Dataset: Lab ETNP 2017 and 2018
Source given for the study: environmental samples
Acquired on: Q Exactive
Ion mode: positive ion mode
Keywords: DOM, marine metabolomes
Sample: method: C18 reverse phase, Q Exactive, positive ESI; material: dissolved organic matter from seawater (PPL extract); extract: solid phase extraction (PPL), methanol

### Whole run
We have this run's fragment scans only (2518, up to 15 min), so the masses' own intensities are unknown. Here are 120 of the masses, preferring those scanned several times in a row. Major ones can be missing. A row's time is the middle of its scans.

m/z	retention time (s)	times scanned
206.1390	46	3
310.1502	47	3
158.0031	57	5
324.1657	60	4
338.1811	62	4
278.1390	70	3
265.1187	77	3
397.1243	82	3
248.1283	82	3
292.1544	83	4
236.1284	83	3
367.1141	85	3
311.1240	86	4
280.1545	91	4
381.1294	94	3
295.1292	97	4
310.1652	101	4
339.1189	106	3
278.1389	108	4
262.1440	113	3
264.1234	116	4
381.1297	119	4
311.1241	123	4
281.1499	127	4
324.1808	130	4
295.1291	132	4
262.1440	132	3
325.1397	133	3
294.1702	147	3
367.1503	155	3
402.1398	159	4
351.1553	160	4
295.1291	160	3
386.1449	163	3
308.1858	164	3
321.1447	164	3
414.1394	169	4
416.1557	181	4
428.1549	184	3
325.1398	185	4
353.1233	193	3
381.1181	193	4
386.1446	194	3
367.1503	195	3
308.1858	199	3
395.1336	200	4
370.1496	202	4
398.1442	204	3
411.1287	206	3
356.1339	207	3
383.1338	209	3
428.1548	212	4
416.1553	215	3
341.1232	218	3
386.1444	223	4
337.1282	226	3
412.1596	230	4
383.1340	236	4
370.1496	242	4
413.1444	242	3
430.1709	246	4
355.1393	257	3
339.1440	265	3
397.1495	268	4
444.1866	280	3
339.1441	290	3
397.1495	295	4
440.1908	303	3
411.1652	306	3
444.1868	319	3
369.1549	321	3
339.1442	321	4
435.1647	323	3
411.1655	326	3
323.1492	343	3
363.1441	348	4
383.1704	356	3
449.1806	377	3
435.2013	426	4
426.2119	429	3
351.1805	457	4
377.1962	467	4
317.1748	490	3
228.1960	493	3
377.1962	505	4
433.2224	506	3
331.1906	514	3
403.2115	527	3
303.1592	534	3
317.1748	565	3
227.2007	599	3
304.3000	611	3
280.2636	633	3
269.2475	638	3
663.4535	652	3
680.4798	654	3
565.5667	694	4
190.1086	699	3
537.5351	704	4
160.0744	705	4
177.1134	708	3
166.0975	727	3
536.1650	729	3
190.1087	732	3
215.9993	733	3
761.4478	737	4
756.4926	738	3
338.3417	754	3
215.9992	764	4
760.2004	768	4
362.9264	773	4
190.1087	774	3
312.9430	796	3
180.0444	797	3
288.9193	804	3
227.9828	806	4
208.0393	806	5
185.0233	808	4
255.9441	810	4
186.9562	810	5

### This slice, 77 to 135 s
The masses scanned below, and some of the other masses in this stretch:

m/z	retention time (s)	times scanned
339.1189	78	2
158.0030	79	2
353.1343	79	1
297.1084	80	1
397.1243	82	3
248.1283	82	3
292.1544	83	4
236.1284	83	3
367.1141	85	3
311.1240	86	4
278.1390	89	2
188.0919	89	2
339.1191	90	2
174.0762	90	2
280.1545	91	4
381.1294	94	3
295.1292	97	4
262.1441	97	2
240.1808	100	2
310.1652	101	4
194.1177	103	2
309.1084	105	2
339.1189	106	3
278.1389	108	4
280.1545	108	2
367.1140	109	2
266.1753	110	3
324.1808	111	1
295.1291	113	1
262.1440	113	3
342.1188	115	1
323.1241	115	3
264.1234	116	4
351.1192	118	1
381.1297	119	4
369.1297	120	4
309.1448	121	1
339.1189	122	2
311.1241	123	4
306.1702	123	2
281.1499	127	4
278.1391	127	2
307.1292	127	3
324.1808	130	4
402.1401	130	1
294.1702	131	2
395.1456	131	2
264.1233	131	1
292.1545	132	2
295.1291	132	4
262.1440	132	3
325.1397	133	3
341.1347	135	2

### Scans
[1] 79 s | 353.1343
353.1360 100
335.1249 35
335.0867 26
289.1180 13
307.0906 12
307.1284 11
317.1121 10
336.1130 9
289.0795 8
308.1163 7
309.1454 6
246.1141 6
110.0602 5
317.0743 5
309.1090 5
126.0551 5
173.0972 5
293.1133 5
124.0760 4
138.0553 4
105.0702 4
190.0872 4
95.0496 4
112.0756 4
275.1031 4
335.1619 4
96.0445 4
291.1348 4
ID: Composition C16H21N2O7+; not identified further. Estimated probability 0.94.
Fragment ions: 95.0496: C6H7O+; 96.0445: C5H6NO+; 105.0702: C8H9+; 110.0602: C6H8NO+; 112.0756: C6H10NO+; 124.0760: C7H10NO+; 126.0551: C6H8NO2+; 138.0553: C7H8NO2+; 173.0972: C12H13O+; 190.0872: C11H12NO2+; 275.1031: C14H15N2O4+ loss of C2H6O3; 289.1180: C15H17N2O4+ loss of CH2O2 + H2O; 291.1348: C15H19N2O4+ loss of CH2O3; 293.1133: C14H17N2O5+ loss of C2H4O2; 307.1284: C15H19N2O5+ loss of CH2O2; 309.1090: C14H17N2O6+ loss of C2H4O; 309.1454: C15H21N2O5+ loss of CO2; 335.1249: C16H19N2O6+ loss of H2O; 353.1360: C16H21N2O7+ precursor

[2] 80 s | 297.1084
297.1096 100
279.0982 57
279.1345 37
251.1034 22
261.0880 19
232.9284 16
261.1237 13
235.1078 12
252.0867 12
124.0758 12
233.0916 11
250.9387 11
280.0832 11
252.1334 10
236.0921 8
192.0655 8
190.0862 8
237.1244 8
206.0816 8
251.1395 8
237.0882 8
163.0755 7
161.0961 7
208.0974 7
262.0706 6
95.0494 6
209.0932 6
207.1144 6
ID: Composition C13H17N2O6+; not identified further. Estimated probability 1.00.
Fragment ions: 95.0494: C6H7O+; 124.0758: C7H10NO+; 161.0961: C11H13O+; 163.0755: C10H11O2+; 190.0862: C11H12NO2+; 192.0655: C10H10NO3+; 206.0816: C11H12NO3+ loss of C2H5NO3; 208.0974: C11H14NO3+ loss of C2H3NO3; 209.0932: C10H13N2O3+ loss of C3H4O3; 233.0916: C12H13N2O3+ loss of CH2O2 + H2O; 235.1078: C12H15N2O3+ loss of CH2O3; 236.0921: C12H14NO4+ loss of CH3NO2; 251.1034: C12H15N2O4+ loss of CH2O2; 252.0867: C12H14NO5+ loss of CH3NO; 261.0880: C13H13N2O4+ loss of 2 H2O; 262.0706: C13H12NO5+ loss of H2O + NH3; 279.0982: C13H15N2O5+ loss of H2O; 297.1096: C13H17N2O6+ precursor

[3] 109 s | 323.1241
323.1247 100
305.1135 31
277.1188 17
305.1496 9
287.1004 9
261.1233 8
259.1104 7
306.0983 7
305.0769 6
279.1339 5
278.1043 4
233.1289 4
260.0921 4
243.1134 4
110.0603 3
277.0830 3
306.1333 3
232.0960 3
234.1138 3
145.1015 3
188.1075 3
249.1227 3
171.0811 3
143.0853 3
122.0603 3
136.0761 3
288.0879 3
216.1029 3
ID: Composition C15H19N2O6+; not identified further. Estimated probability 0.99.
Fragment ions: 110.0603: C6H8NO+; 122.0603: C7H8NO+; 136.0761: C8H10NO+; 143.0853: C11H11+; 145.1015: C11H13+; 171.0811: C12H11O+; 188.1075: C12H14NO+; 216.1029: C13H14NO2+; 233.1289: C13H17N2O2+ loss of C2H2O4; 243.1134: C14H15N2O2+ loss of CH4O4; 249.1227: C13H17N2O3+ loss of C2H2O3; 260.0921: C14H14NO4+ loss of CH5NO2; 261.1233: C14H17N2O3+ loss of CH2O3; 277.0830: C13H13N2O5+ loss of C2H6O; 277.1188: C14H17N2O4+ loss of CH2O2; 279.1339: C14H19N2O4+ loss of CO2; 305.1135: C15H17N2O5+ loss of H2O; 306.0983: C15H16NO6+ loss of NH3; 323.1247: C15H19N2O6+ precursor

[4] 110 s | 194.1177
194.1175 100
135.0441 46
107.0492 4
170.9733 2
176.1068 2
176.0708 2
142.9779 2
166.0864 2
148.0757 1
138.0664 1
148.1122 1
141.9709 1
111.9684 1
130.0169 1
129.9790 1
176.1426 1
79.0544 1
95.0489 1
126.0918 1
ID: Composition C11H16NO2+; not identified further. Estimated probability 1.00.
Fragment ions: 107.0492: C7H7O+ loss of C4H9NO; 135.0441: C8H7O2+ loss of C3H9N; 176.1068: C11H14NO+ loss of H2O; 194.1175: C11H16NO2+ precursor

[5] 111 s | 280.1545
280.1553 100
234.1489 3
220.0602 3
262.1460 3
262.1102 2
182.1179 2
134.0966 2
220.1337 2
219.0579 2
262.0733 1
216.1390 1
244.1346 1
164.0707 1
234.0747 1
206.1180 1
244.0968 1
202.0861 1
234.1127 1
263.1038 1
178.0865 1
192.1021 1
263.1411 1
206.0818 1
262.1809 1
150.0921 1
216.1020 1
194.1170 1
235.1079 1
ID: Composition C15H22NO4+; not identified further. Estimated probability 0.98.
Fragment ions: 134.0966: C9H12N+; 150.0921: C9H12NO+; 164.0707: C9H10NO2+; 178.0865: C10H12NO2+; 182.1179: C10H16NO2+ loss of C5H6O2; 192.1021: C11H14NO2+ loss of C4H8O2; 194.1170: C11H16NO2+ loss of C4H6O2; 202.0861: C12H12NO2+; 206.0818: C11H12NO3+ loss of C4H10O; 206.1180: C12H16NO2+ loss of C3H6O2; 216.1020: C13H14NO2+; 216.1390: C14H18NO+ loss of CH2O2 + H2O; 220.1337: C13H18NO2+ loss of C2H4O2; 234.1127: C13H16NO3+ loss of C2H6O; 234.1489: C14H20NO2+ loss of CH2O2; 280.1553: C15H22NO4+ precursor

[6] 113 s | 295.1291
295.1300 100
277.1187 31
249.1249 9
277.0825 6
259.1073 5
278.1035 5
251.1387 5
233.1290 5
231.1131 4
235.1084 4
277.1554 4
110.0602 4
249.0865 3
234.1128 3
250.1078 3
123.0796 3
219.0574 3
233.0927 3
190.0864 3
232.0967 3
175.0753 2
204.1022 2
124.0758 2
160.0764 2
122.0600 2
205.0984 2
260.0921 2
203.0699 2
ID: Composition C14H19N2O5+; not identified further. Estimated probability 1.00.
Fragment ions: 110.0602: C6H8NO+; 122.0600: C7H8NO+; 123.0796: C8H11O+; 124.0758: C7H10NO+; 160.0764: C10H10NO+; 175.0753: C11H11O2+; 190.0864: C11H12NO2+; 203.0699: C12H11O3+ loss of C2H8N2O2; 204.1022: C12H14NO2+ loss of C2H5NO3; 231.1131: C13H15N2O2+ loss of CH2O2 + H2O; 232.0967: C13H14NO3+ loss of CH5NO2; 233.0927: C12H13N2O3+ loss of C2H6O2; 233.1290: C13H17N2O2+ loss of CH2O3; 234.1128: C13H16NO3+ loss of CH3NO2; 235.1084: C12H15N2O3+ loss of C2H4O2; 249.0865: C12H13N2O4+ loss of C2H6O; 250.1078: C13H16NO4+ loss of CH3NO; 251.1387: C13H19N2O3+ loss of CO2; 259.1073: C14H15N2O3+ loss of 2 H2O; 260.0921: C14H14NO4+ loss of H2O + NH3; 277.1187: C14H17N2O4+ loss of H2O; 278.1035: C14H16NO5+ loss of NH3; 295.1300: C14H19N2O5+ precursor

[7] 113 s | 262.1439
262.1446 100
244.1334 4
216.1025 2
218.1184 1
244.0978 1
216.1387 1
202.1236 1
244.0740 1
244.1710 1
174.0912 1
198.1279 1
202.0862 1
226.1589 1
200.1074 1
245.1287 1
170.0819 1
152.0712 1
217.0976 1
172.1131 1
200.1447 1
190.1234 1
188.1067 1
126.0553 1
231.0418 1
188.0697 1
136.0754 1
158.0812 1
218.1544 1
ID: Composition C15H20NO3+; not identified further. Estimated probability 0.99.
Fragment ions: 126.0553: C6H8NO2+; 136.0754: C8H10NO+; 152.0712: C8H10NO2+; 158.0812: C7H12NO3+; 170.0819: C8H12NO3+ loss of C7H8; 172.1131: C12H14N+ loss of C3H6O3; 174.0912: C11H12NO+ loss of C4H8O2; 188.1067: C12H14NO+ loss of C3H6O2; 190.1234: C12H16NO+ loss of C3H4O2; 198.1279: C14H16N+ loss of CH2O2 + H2O; 200.1074: C13H14NO+ loss of C2H6O2; 202.0862: C12H12NO2+ loss of C3H8O; 202.1236: C13H16NO+ loss of C2H4O2; 216.1025: C13H14NO2+ loss of C2H6O; 216.1387: C14H18NO+ loss of CH2O2; 218.1184: C13H16NO2+ loss of C2H4O; 218.1544: C14H20NO+ loss of CO2; 244.1334: C15H18NO2+ loss of H2O; 262.1446: C15H20NO3+ precursor
Candidates for C15H19NO3 [M+H]+, with the chance of each: CC1=C2C3OC(=O)C(C)C3CCC2(C)C=CC1=NO (0.15); other (0.85)

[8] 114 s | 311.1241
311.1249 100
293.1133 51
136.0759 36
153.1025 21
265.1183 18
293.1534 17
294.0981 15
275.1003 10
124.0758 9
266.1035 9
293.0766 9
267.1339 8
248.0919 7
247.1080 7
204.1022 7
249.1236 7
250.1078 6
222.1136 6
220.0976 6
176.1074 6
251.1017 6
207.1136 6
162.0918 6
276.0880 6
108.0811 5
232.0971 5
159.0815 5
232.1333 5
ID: Ion C14H19N2O6+, likely [M+H]+ of C14H18N2O6; structure open. Estimated probability 0.72.
Fragment ions: 108.0811: C7H10N+; 124.0758: C7H10NO+; 136.0759: C8H10NO+; 153.1025: C8H13N2O+; 159.0815: C11H11O+; 162.0918: C10H12NO+; 176.1074: C11H14NO+; 204.1022: C12H14NO2+; 207.1136: C11H15N2O2+; 220.0976: C12H14NO3+ loss of C2H5NO3; 222.1136: C12H16NO3+ loss of C2H3NO3; 232.0971: C13H14NO3+ loss of CH5NO3; 247.1080: C13H15N2O3+ loss of CH2O2 + H2O; 248.0919: C13H14NO4+ loss of CH5NO2; 249.1236: C13H17N2O3+ loss of CH2O3; 250.1078: C13H16NO4+ loss of CH3NO2; 265.1183: C13H17N2O4+ loss of CH2O2; 266.1035: C13H16NO5+ loss of CH3NO; 267.1339: C13H19N2O4+ loss of CO2; 293.1133: C14H17N2O5+ loss of H2O; 294.0981: C14H16NO6+ loss of NH3; 311.1249: C14H19N2O6+ precursor

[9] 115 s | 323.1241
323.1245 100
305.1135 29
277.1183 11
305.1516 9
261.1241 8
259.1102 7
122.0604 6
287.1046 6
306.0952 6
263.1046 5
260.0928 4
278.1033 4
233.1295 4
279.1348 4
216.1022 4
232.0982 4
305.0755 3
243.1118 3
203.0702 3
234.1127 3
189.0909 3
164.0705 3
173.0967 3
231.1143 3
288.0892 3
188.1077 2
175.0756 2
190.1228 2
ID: Composition C15H19N2O6+; not identified further. Estimated probability 0.99.
Fragment ions: 122.0604: C7H8NO+; 164.0705: C9H10NO2+; 173.0967: C12H13O+; 175.0756: C11H11O2+; 188.1077: C12H14NO+; 189.0909: C12H13O2+; 190.1228: C12H16NO+; 203.0702: C12H11O3+; 216.1022: C13H14NO2+; 233.1295: C13H17N2O2+ loss of C2H2O4; 234.1127: C13H16NO3+ loss of C2H3NO3; 260.0928: C14H14NO4+ loss of CH5NO2; 261.1241: C14H17N2O3+ loss of CH2O3; 277.1183: C14H17N2O4+ loss of CH2O2; 278.1033: C14H16NO5+ loss of CH3NO; 279.1348: C14H19N2O4+ loss of CO2; 305.1135: C15H17N2O5+ loss of H2O; 323.1245: C15H19N2O6+ precursor

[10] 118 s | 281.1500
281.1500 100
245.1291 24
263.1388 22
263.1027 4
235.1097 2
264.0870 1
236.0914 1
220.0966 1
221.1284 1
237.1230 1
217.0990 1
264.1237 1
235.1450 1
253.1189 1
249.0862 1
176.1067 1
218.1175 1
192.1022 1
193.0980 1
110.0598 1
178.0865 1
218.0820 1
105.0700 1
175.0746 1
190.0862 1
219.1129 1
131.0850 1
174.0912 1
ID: Composition C14H21N2O4+; not identified further. Estimated probability 0.99.
Fragment ions: 220.0966: C12H14NO3+ loss of C2H7NO; 221.1284: C12H17N2O2+ loss of C2H4O2; 236.0914: C12H14NO4+ loss of C2H7N; 237.1230: C12H17N2O3+ loss of C2H4O; 245.1291: C14H17N2O2+ loss of 2 H2O; 263.1388: C14H19N2O3+ loss of H2O; 281.1500: C14H21N2O4+ precursor
Candidates for C14H20N2O4 [M+H]+, with the chance of each: NCCCC(NC(Cc1ccccc1)C(=O)O)C(=O)O (0.16); 2,5-bis(propylamino)terephthalic acid, CCCNc1cc(C(=O)O)c(NCCC)cc1C(=O)O (0.09); other (0.75)

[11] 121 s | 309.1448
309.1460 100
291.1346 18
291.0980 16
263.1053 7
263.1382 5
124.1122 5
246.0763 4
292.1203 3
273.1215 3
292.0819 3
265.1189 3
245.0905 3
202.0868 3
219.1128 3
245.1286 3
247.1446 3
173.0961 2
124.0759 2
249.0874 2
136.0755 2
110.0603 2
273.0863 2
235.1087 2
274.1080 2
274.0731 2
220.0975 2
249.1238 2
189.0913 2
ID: Composition C15H21N2O5+; not identified further. Estimated probability 0.99.
Fragment ions: 110.0603: C6H8NO+; 124.0759: C7H10NO+; 124.1122: C8H14N+; 136.0755: C8H10NO+; 173.0961: C12H13O+; 189.0913: C12H13O2+; 202.0868: C12H12NO2+; 219.1128: C12H15N2O2+ loss of C3H6O3; 220.0975: C12H14NO3+ loss of C3H7NO2; 235.1087: C12H15N2O3+ loss of C3H6O2; 245.1286: C14H17N2O2+ loss of CH2O2 + H2O; 246.0763: C13H12NO4+; 247.1446: C14H19N2O2+ loss of CH2O3; 249.0874: C12H13N2O4+ loss of C3H8O; 249.1238: C13H17N2O3+ loss of C2H4O2; 265.1189: C13H17N2O4+ loss of C2H4O; 274.1080: C15H16NO4+ loss of H2O + NH3; 291.1346: C15H19N2O4+ loss of H2O; 309.1460: C15H21N2O5+ precursor

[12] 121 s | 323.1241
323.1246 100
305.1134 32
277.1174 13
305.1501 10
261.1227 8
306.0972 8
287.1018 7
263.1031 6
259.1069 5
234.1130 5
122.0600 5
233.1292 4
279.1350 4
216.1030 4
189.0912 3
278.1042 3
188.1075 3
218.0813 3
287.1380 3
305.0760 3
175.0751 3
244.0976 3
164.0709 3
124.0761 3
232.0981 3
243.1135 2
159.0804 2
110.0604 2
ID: Composition C15H19N2O6+; not identified further. Estimated probability 0.99.
Fragment ions: 110.0604: C6H8NO+; 122.0600: C7H8NO+; 124.0761: C7H10NO+; 159.0804: C11H11O+; 164.0709: C9H10NO2+; 175.0751: C11H11O2+; 188.1075: C12H14NO+; 189.0912: C12H13O2+; 216.1030: C13H14NO2+; 218.0813: C12H12NO3+; 233.1292: C13H17N2O2+ loss of C2H2O4; 234.1130: C13H16NO3+ loss of C2H3NO3; 243.1135: C14H15N2O2+ loss of CH4O4; 244.0976: C14H14NO3+ loss of CH5NO3; 261.1227: C14H17N2O3+ loss of CH2O3; 263.1031: C13H15N2O4+ loss of C2H4O2; 279.1350: C14H19N2O4+ loss of CO2; 305.1134: C15H17N2O5+ loss of H2O; 306.0972: C15H16NO6+ loss of NH3; 323.1246: C15H19N2O6+ precursor

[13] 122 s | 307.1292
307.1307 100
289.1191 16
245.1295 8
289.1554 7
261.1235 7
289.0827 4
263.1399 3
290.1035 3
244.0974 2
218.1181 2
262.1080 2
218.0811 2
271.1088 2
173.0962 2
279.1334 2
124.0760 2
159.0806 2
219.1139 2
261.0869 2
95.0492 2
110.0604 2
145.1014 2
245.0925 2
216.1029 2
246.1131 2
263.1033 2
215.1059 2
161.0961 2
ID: Composition C15H19N2O5+; not identified further. Estimated probability 1.00.
Fragment ions: 95.0492: C6H7O+; 110.0604: C6H8NO+; 124.0760: C7H10NO+; 145.1014: C11H13+; 159.0806: C11H11O+; 161.0961: C11H13O+; 173.0962: C12H13O+; 215.1059: C14H15O2+ loss of CH4N2O3; 216.1029: C13H14NO2+ loss of C2H5NO3; 218.0811: C12H12NO3+ loss of C3H7NO2; 218.1181: C13H16NO2+ loss of C2H3NO3; 219.1139: C12H15N2O2+ loss of C3H4O3; 244.0974: C14H14NO3+ loss of CH5NO2; 245.0925: C13H13N2O3+ loss of C2H6O2; 245.1295: C14H17N2O2+ loss of CH2O3; 246.1131: C14H16NO3+ loss of CH3NO2; 261.0869: C13H13N2O4+ loss of C2H6O; 261.1235: C14H17N2O3+ loss of CH2O2; 262.1080: C14H16NO4+ loss of CH3NO; 263.1033: C13H15N2O4+ loss of C2H4O; 263.1399: C14H19N2O3+ loss of CO2; 271.1088: C15H15N2O3+ loss of 2 H2O; 279.1334: C14H19N2O4+ loss of CO; 289.1191: C15H17N2O4+ loss of H2O; 290.1035: C15H16NO5+ loss of NH3; 307.1307: C15H19N2O5+ precursor

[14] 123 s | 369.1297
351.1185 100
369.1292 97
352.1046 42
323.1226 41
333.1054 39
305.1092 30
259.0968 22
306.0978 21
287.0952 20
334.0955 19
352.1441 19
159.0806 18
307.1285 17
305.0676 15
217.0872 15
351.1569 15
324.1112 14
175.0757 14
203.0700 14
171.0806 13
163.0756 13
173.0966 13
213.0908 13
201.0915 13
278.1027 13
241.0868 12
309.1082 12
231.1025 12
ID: Composition C16H21N2O8+; not identified further. Estimated probability 0.94.
Fragment ions: 159.0806: C11H11O+; 163.0756: C10H11O2+; 171.0806: C12H11O+; 173.0966: C12H13O+; 175.0757: C11H11O2+; 201.0915: C13H13O2+; 203.0700: C12H11O3+; 213.0908: C14H13O2+; 231.1025: C14H15O3+; 241.0868: C15H13O3+; 259.0968: C15H15O4+; 278.1027: C14H16NO5+ loss of C2H5NO3; 306.0978: C15H16NO6+ loss of CH5NO2; 307.1285: C15H19N2O5+ loss of CH2O3; 309.1082: C14H17N2O6+ loss of C2H4O2; 351.1185: C16H19N2O7+ loss of H2O; 369.1292: C16H21N2O8+ precursor

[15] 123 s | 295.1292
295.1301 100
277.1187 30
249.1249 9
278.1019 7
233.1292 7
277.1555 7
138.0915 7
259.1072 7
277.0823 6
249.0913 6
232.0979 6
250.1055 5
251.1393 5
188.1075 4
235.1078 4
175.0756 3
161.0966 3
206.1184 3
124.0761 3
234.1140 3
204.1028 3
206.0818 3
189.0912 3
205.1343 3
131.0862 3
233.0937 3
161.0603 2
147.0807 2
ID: Composition C14H19N2O5+; not identified further. Estimated probability 1.00.
Fragment ions: 124.0761: C7H10NO+; 131.0862: C10H11+; 138.0915: C8H12NO+; 147.0807: C10H11O+; 161.0603: C10H9O2+; 161.0966: C11H13O+; 175.0756: C11H11O2+; 188.1075: C12H14NO+; 189.0912: C12H13O2+; 204.1028: C12H14NO2+ loss of C2H5NO3; 205.1343: C12H17N2O+ loss of C2H2O4; 206.0818: C11H12NO3+ loss of C3H7NO2; 206.1184: C12H16NO2+ loss of C2H3NO3; 232.0979: C13H14NO3+ loss of CH5NO2; 233.1292: C13H17N2O2+ loss of CH2O3; 235.1078: C12H15N2O3+ loss of C2H4O2; 251.1393: C13H19N2O3+ loss of CO2; 259.1072: C14H15N2O3+ loss of 2 H2O; 277.1187: C14H17N2O4+ loss of H2O; 278.1019: C14H16NO5+ loss of NH3; 295.1301: C14H19N2O5+ precursor

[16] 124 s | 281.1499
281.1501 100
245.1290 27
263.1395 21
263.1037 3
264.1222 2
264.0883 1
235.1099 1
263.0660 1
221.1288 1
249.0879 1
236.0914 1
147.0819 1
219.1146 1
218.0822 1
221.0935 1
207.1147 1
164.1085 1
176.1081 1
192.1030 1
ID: Composition C14H21N2O4+; not identified further. Estimated probability 0.99.
Fragment ions: 245.1290: C14H17N2O2+ loss of 2 H2O; 263.1395: C14H19N2O3+ loss of H2O; 281.1501: C14H21N2O4+ precursor
Candidates for C14H20N2O4 [M+H]+, with the chance of each: NCCCC(NC(Cc1ccccc1)C(=O)O)C(=O)O (0.16); 2,5-bis(propylamino)terephthalic acid, CCCNc1cc(C(=O)O)c(NCCC)cc1C(=O)O (0.09); other (0.75)

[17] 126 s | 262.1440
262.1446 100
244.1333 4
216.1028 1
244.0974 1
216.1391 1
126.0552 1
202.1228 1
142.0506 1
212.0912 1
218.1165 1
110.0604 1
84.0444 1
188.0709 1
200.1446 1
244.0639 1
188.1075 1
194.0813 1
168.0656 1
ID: Composition C15H20NO3+; not identified further. Estimated probability 1.00.
Fragment ions: 84.0444: C4H6NO+; 110.0604: C6H8NO+; 126.0552: C6H8NO2+; 142.0506: C6H8NO3+; 168.0656: C8H10NO3+ loss of C7H10; 188.0709: C11H10NO2+ loss of C4H10O; 188.1075: C12H14NO+ loss of C3H6O2; 194.0813: C10H12NO3+ loss of C5H8; 202.1228: C13H16NO+ loss of C2H4O2; 216.1028: C13H14NO2+ loss of C2H6O; 216.1391: C14H18NO+ loss of CH2O2; 244.1333: C15H18NO2+ loss of H2O; 262.1446: C15H20NO3+ precursor

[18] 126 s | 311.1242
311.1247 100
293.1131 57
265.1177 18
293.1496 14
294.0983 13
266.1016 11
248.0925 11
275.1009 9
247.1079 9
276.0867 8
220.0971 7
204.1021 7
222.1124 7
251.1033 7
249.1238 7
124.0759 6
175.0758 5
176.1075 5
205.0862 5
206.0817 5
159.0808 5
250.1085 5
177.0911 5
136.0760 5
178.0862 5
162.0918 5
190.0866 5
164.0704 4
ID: Ion C14H19N2O6+, likely [M+H]+ of C14H18N2O6; structure open. Estimated probability 0.85.
Fragment ions: 124.0759: C7H10NO+; 136.0760: C8H10NO+; 159.0808: C11H11O+; 162.0918: C10H12NO+; 164.0704: C9H10NO2+; 175.0758: C11H11O2+; 176.1075: C11H14NO+; 177.0911: C11H13O2+; 178.0862: C10H12NO2+; 190.0866: C11H12NO2+; 204.1021: C12H14NO2+; 205.0862: C12H13O3+; 206.0817: C11H12NO3+; 220.0971: C12H14NO3+ loss of C2H5NO3; 222.1124: C12H16NO3+ loss of C2H3NO3; 247.1079: C13H15N2O3+ loss of CH2O2 + H2O; 248.0925: C13H14NO4+ loss of CH5NO2; 249.1238: C13H17N2O3+ loss of CH2O3; 250.1085: C13H16NO4+ loss of CH3NO2; 251.1033: C12H15N2O4+ loss of C2H4O2; 265.1177: C13H17N2O4+ loss of CH2O2; 266.1016: C13H16NO5+ loss of CH3NO; 276.0867: C14H14NO5+ loss of H2O + NH3; 293.1131: C14H17N2O5+ loss of H2O; 294.0983: C14H16NO6+ loss of NH3; 311.1247: C14H19N2O6+ precursor

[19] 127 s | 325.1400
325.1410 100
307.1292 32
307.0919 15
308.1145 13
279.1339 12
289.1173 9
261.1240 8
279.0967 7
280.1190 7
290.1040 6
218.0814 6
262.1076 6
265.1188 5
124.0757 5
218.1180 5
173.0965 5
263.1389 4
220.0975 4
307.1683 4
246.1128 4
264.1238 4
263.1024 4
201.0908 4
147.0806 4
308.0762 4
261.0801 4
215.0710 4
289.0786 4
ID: Composition C15H21N2O6+; not identified further. Estimated probability 0.99.
Fragment ions: 124.0757: C7H10NO+; 147.0806: C10H11O+; 173.0965: C12H13O+; 201.0908: C13H13O2+; 215.0710: C13H11O3+; 218.0814: C12H12NO3+; 218.1180: C13H16NO2+; 220.0975: C12H14NO3+; 246.1128: C14H16NO3+ loss of CH5NO3; 261.1240: C14H17N2O3+ loss of CH2O2 + H2O; 262.1076: C14H16NO4+ loss of CH5NO2; 263.1024: C13H15N2O4+ loss of C2H6O2; 263.1389: C14H19N2O3+ loss of CH2O3; 264.1238: C14H18NO4+ loss of CH3NO2; 265.1188: C13H17N2O4+ loss of C2H4O2; 279.1339: C14H19N2O4+ loss of CH2O2; 280.1190: C14H18NO5+ loss of CH3NO; 307.1292: C15H19N2O5+ loss of H2O; 325.1410: C15H21N2O6+ precursor

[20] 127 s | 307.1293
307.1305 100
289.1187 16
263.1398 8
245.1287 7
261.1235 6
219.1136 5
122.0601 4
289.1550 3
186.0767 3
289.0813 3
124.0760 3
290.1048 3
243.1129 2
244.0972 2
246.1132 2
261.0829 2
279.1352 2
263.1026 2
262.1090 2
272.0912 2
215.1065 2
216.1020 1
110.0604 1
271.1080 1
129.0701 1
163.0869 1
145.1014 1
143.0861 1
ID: Composition C15H19N2O5+; not identified further. Estimated probability 1.00.
Fragment ions: 110.0604: C6H8NO+; 122.0601: C7H8NO+; 124.0760: C7H10NO+; 129.0701: C10H9+; 143.0861: C11H11+; 145.1014: C11H13+; 163.0869: C9H11N2O+; 186.0767: C8H12NO4+; 215.1065: C14H15O2+ loss of CH4N2O3; 216.1020: C13H14NO2+ loss of C2H5NO3; 219.1136: C12H15N2O2+ loss of C3H4O3; 243.1129: C14H15N2O2+ loss of CH2O2 + H2O; 244.0972: C14H14NO3+ loss of CH5NO2; 245.1287: C14H17N2O2+ loss of CH2O3; 246.1132: C14H16NO3+ loss of CH3NO2; 261.1235: C14H17N2O3+ loss of CH2O2; 263.1026: C13H15N2O4+ loss of C2H4O; 263.1398: C14H19N2O3+ loss of CO2; 271.1080: C15H15N2O3+ loss of 2 H2O; 272.0912: C15H14NO4+ loss of H2O + NH3; 289.1187: C15H17N2O4+ loss of H2O; 307.1305: C15H19N2O5+ precursor

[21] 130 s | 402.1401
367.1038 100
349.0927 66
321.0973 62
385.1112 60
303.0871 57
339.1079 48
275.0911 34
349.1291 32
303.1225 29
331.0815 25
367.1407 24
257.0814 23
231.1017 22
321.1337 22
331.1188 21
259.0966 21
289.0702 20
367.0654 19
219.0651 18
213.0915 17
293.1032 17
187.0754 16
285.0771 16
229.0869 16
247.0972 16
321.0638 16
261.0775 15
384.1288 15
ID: Ion C17H24NO10+, likely [M+NH4]+ of C17H20O10; structure open. Estimated probability 0.97.
Fragment ions: 187.0754: C12H11O2+; 213.0915: C14H13O2+; 219.0651: C12H11O4+; 229.0869: C14H13O3+; 231.1017: C14H15O3+; 247.0972: C14H15O4+; 257.0814: C15H13O4+; 259.0966: C15H15O4+; 275.0911: C15H15O5+; 289.0702: C15H13O6+; 293.1032: C15H17O6+; 303.0871: C16H15O6+; 321.0973: C16H17O7+; 331.0815: C17H15O7+; 339.1079: C16H19O8+ loss of CH5NO2; 349.0927: C17H17O8+ loss of 2 H2O + NH3; 367.1038: C17H19O9+ loss of H2O + NH3; 384.1288: C17H22NO9+ loss of H2O

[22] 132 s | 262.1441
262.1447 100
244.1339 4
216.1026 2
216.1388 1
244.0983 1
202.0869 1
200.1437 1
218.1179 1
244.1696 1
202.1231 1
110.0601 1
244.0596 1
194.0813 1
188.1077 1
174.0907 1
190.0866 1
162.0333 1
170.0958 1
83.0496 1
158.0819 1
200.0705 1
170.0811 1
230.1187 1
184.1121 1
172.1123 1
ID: Composition C15H20NO3+; not identified further. Estimated probability 0.98.
Fragment ions: 83.0496: C5H7O+; 110.0601: C6H8NO+; 158.0819: C7H12NO3+; 170.0811: C8H12NO3+ loss of C7H8; 170.0958: C12H12N+ loss of C3H8O3; 172.1123: C12H14N+ loss of C3H6O3; 174.0907: C11H12NO+ loss of C4H8O2; 184.1121: C13H14N+ loss of C2H6O3; 188.1077: C12H14NO+ loss of C3H6O2; 190.0866: C11H12NO2+ loss of C4H8O; 194.0813: C10H12NO3+ loss of C5H8; 200.0705: C12H10NO2+; 200.1437: C14H18N+ loss of CH2O3; 202.0869: C12H12NO2+ loss of C3H8O; 202.1231: C13H16NO+ loss of C2H4O2; 216.1026: C13H14NO2+ loss of C2H6O; 216.1388: C14H18NO+ loss of CH2O2; 218.1179: C13H16NO2+ loss of C2H4O; 230.1187: C14H16NO2+ loss of CH4O; 244.1339: C15H18NO2+ loss of H2O; 262.1447: C15H20NO3+ precursor
Candidates for C15H19NO3 [M+H]+, with the chance of each: CC1=C2C3OC(=O)C(C)C3CCC2(C)C=CC1=NO (0.44); CC1=C2CC34OC3(C)CC3NC34C(C)CC2OC1=O (0.11); Cocculolidine, COC1CC=C2CCN3CCC4=C(C(=O)OC4)C23C1 (0.05); O=C1CC2=C(CCN3C(=O)CC4CCCCC243)CO1 (0.04); other (0.36)

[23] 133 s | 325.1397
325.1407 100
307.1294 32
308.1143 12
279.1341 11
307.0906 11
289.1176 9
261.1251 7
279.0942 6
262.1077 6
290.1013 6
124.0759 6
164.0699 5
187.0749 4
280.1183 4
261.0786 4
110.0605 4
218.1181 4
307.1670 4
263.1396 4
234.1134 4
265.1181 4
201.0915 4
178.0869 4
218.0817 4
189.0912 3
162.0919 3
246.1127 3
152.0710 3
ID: Composition C15H21N2O6+; not identified further. Estimated probability 0.99.
Fragment ions: 110.0605: C6H8NO+; 124.0759: C7H10NO+; 152.0710: C8H10NO2+; 162.0919: C10H12NO+; 164.0699: C9H10NO2+; 178.0869: C10H12NO2+; 187.0749: C12H11O2+; 189.0912: C12H13O2+; 201.0915: C13H13O2+; 218.0817: C12H12NO3+; 218.1181: C13H16NO2+; 234.1134: C13H16NO3+ loss of C2H5NO3; 246.1127: C14H16NO3+ loss of CH5NO3; 262.1077: C14H16NO4+ loss of CH5NO2; 263.1396: C14H19N2O3+ loss of CH2O3; 265.1181: C13H17N2O4+ loss of C2H4O2; 279.1341: C14H19N2O4+ loss of CH2O2; 280.1183: C14H18NO5+ loss of CH3NO; 289.1176: C15H17N2O4+ loss of 2 H2O; 307.1294: C15H19N2O5+ loss of H2O; 325.1407: C15H21N2O6+ precursor

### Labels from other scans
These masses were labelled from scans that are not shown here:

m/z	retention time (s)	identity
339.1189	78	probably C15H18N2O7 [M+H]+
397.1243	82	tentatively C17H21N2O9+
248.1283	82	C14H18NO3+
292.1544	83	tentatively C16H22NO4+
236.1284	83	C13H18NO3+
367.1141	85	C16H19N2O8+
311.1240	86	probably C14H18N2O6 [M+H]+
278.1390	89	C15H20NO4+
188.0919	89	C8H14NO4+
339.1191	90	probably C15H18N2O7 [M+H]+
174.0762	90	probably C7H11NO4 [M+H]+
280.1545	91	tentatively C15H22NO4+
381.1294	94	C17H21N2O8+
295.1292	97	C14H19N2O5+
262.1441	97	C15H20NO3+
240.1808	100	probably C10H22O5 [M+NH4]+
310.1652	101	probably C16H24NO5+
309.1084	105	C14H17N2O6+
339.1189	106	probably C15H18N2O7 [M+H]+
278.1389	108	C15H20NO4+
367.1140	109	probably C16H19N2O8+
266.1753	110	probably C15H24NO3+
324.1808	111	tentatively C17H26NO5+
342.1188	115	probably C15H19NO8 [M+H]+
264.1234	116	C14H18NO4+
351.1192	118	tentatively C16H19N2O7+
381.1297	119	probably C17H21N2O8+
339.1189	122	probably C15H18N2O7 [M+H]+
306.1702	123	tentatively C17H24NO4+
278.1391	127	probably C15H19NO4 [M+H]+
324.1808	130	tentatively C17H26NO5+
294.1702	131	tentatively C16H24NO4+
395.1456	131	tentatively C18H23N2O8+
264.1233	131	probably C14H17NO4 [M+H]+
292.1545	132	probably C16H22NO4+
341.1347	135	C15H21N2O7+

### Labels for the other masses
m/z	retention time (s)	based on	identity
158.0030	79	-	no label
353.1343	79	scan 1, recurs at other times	C16H21N2O7+ (perhaps background, or a peak's tail)
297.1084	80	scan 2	C13H17N2O6+
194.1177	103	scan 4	C11H16NO2+
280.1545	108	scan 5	C15H22NO4+
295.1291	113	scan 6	C14H19N2O5+
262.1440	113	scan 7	C15H20NO3+
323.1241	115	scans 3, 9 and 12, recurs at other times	C15H19N2O6+ (perhaps background, or a peak's tail)
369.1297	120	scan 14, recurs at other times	C16H21N2O8+ (perhaps background, or a peak's tail)
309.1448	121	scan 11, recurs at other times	C15H21N2O5+ (perhaps background, or a peak's tail)
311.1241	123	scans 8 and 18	probably C14H18N2O6 [M+H]+
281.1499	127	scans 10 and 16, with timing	probably [M+NH4]+ of the molecule that gives 264.1233 (C14H17NO4)
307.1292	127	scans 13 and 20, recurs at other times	C15H19N2O5+ (perhaps background, or a peak's tail)
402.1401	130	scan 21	probably C17H20O10 [M+NH4]+
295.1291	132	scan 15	C14H19N2O5+
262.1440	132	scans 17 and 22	C15H20NO3+
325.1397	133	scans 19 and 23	C15H21N2O6+

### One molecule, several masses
- At 131 s, 2 masses probably come from one molecule, C14H17NO4: 264.1233 [M+H]+ and 281.1499 [M+NH4]+.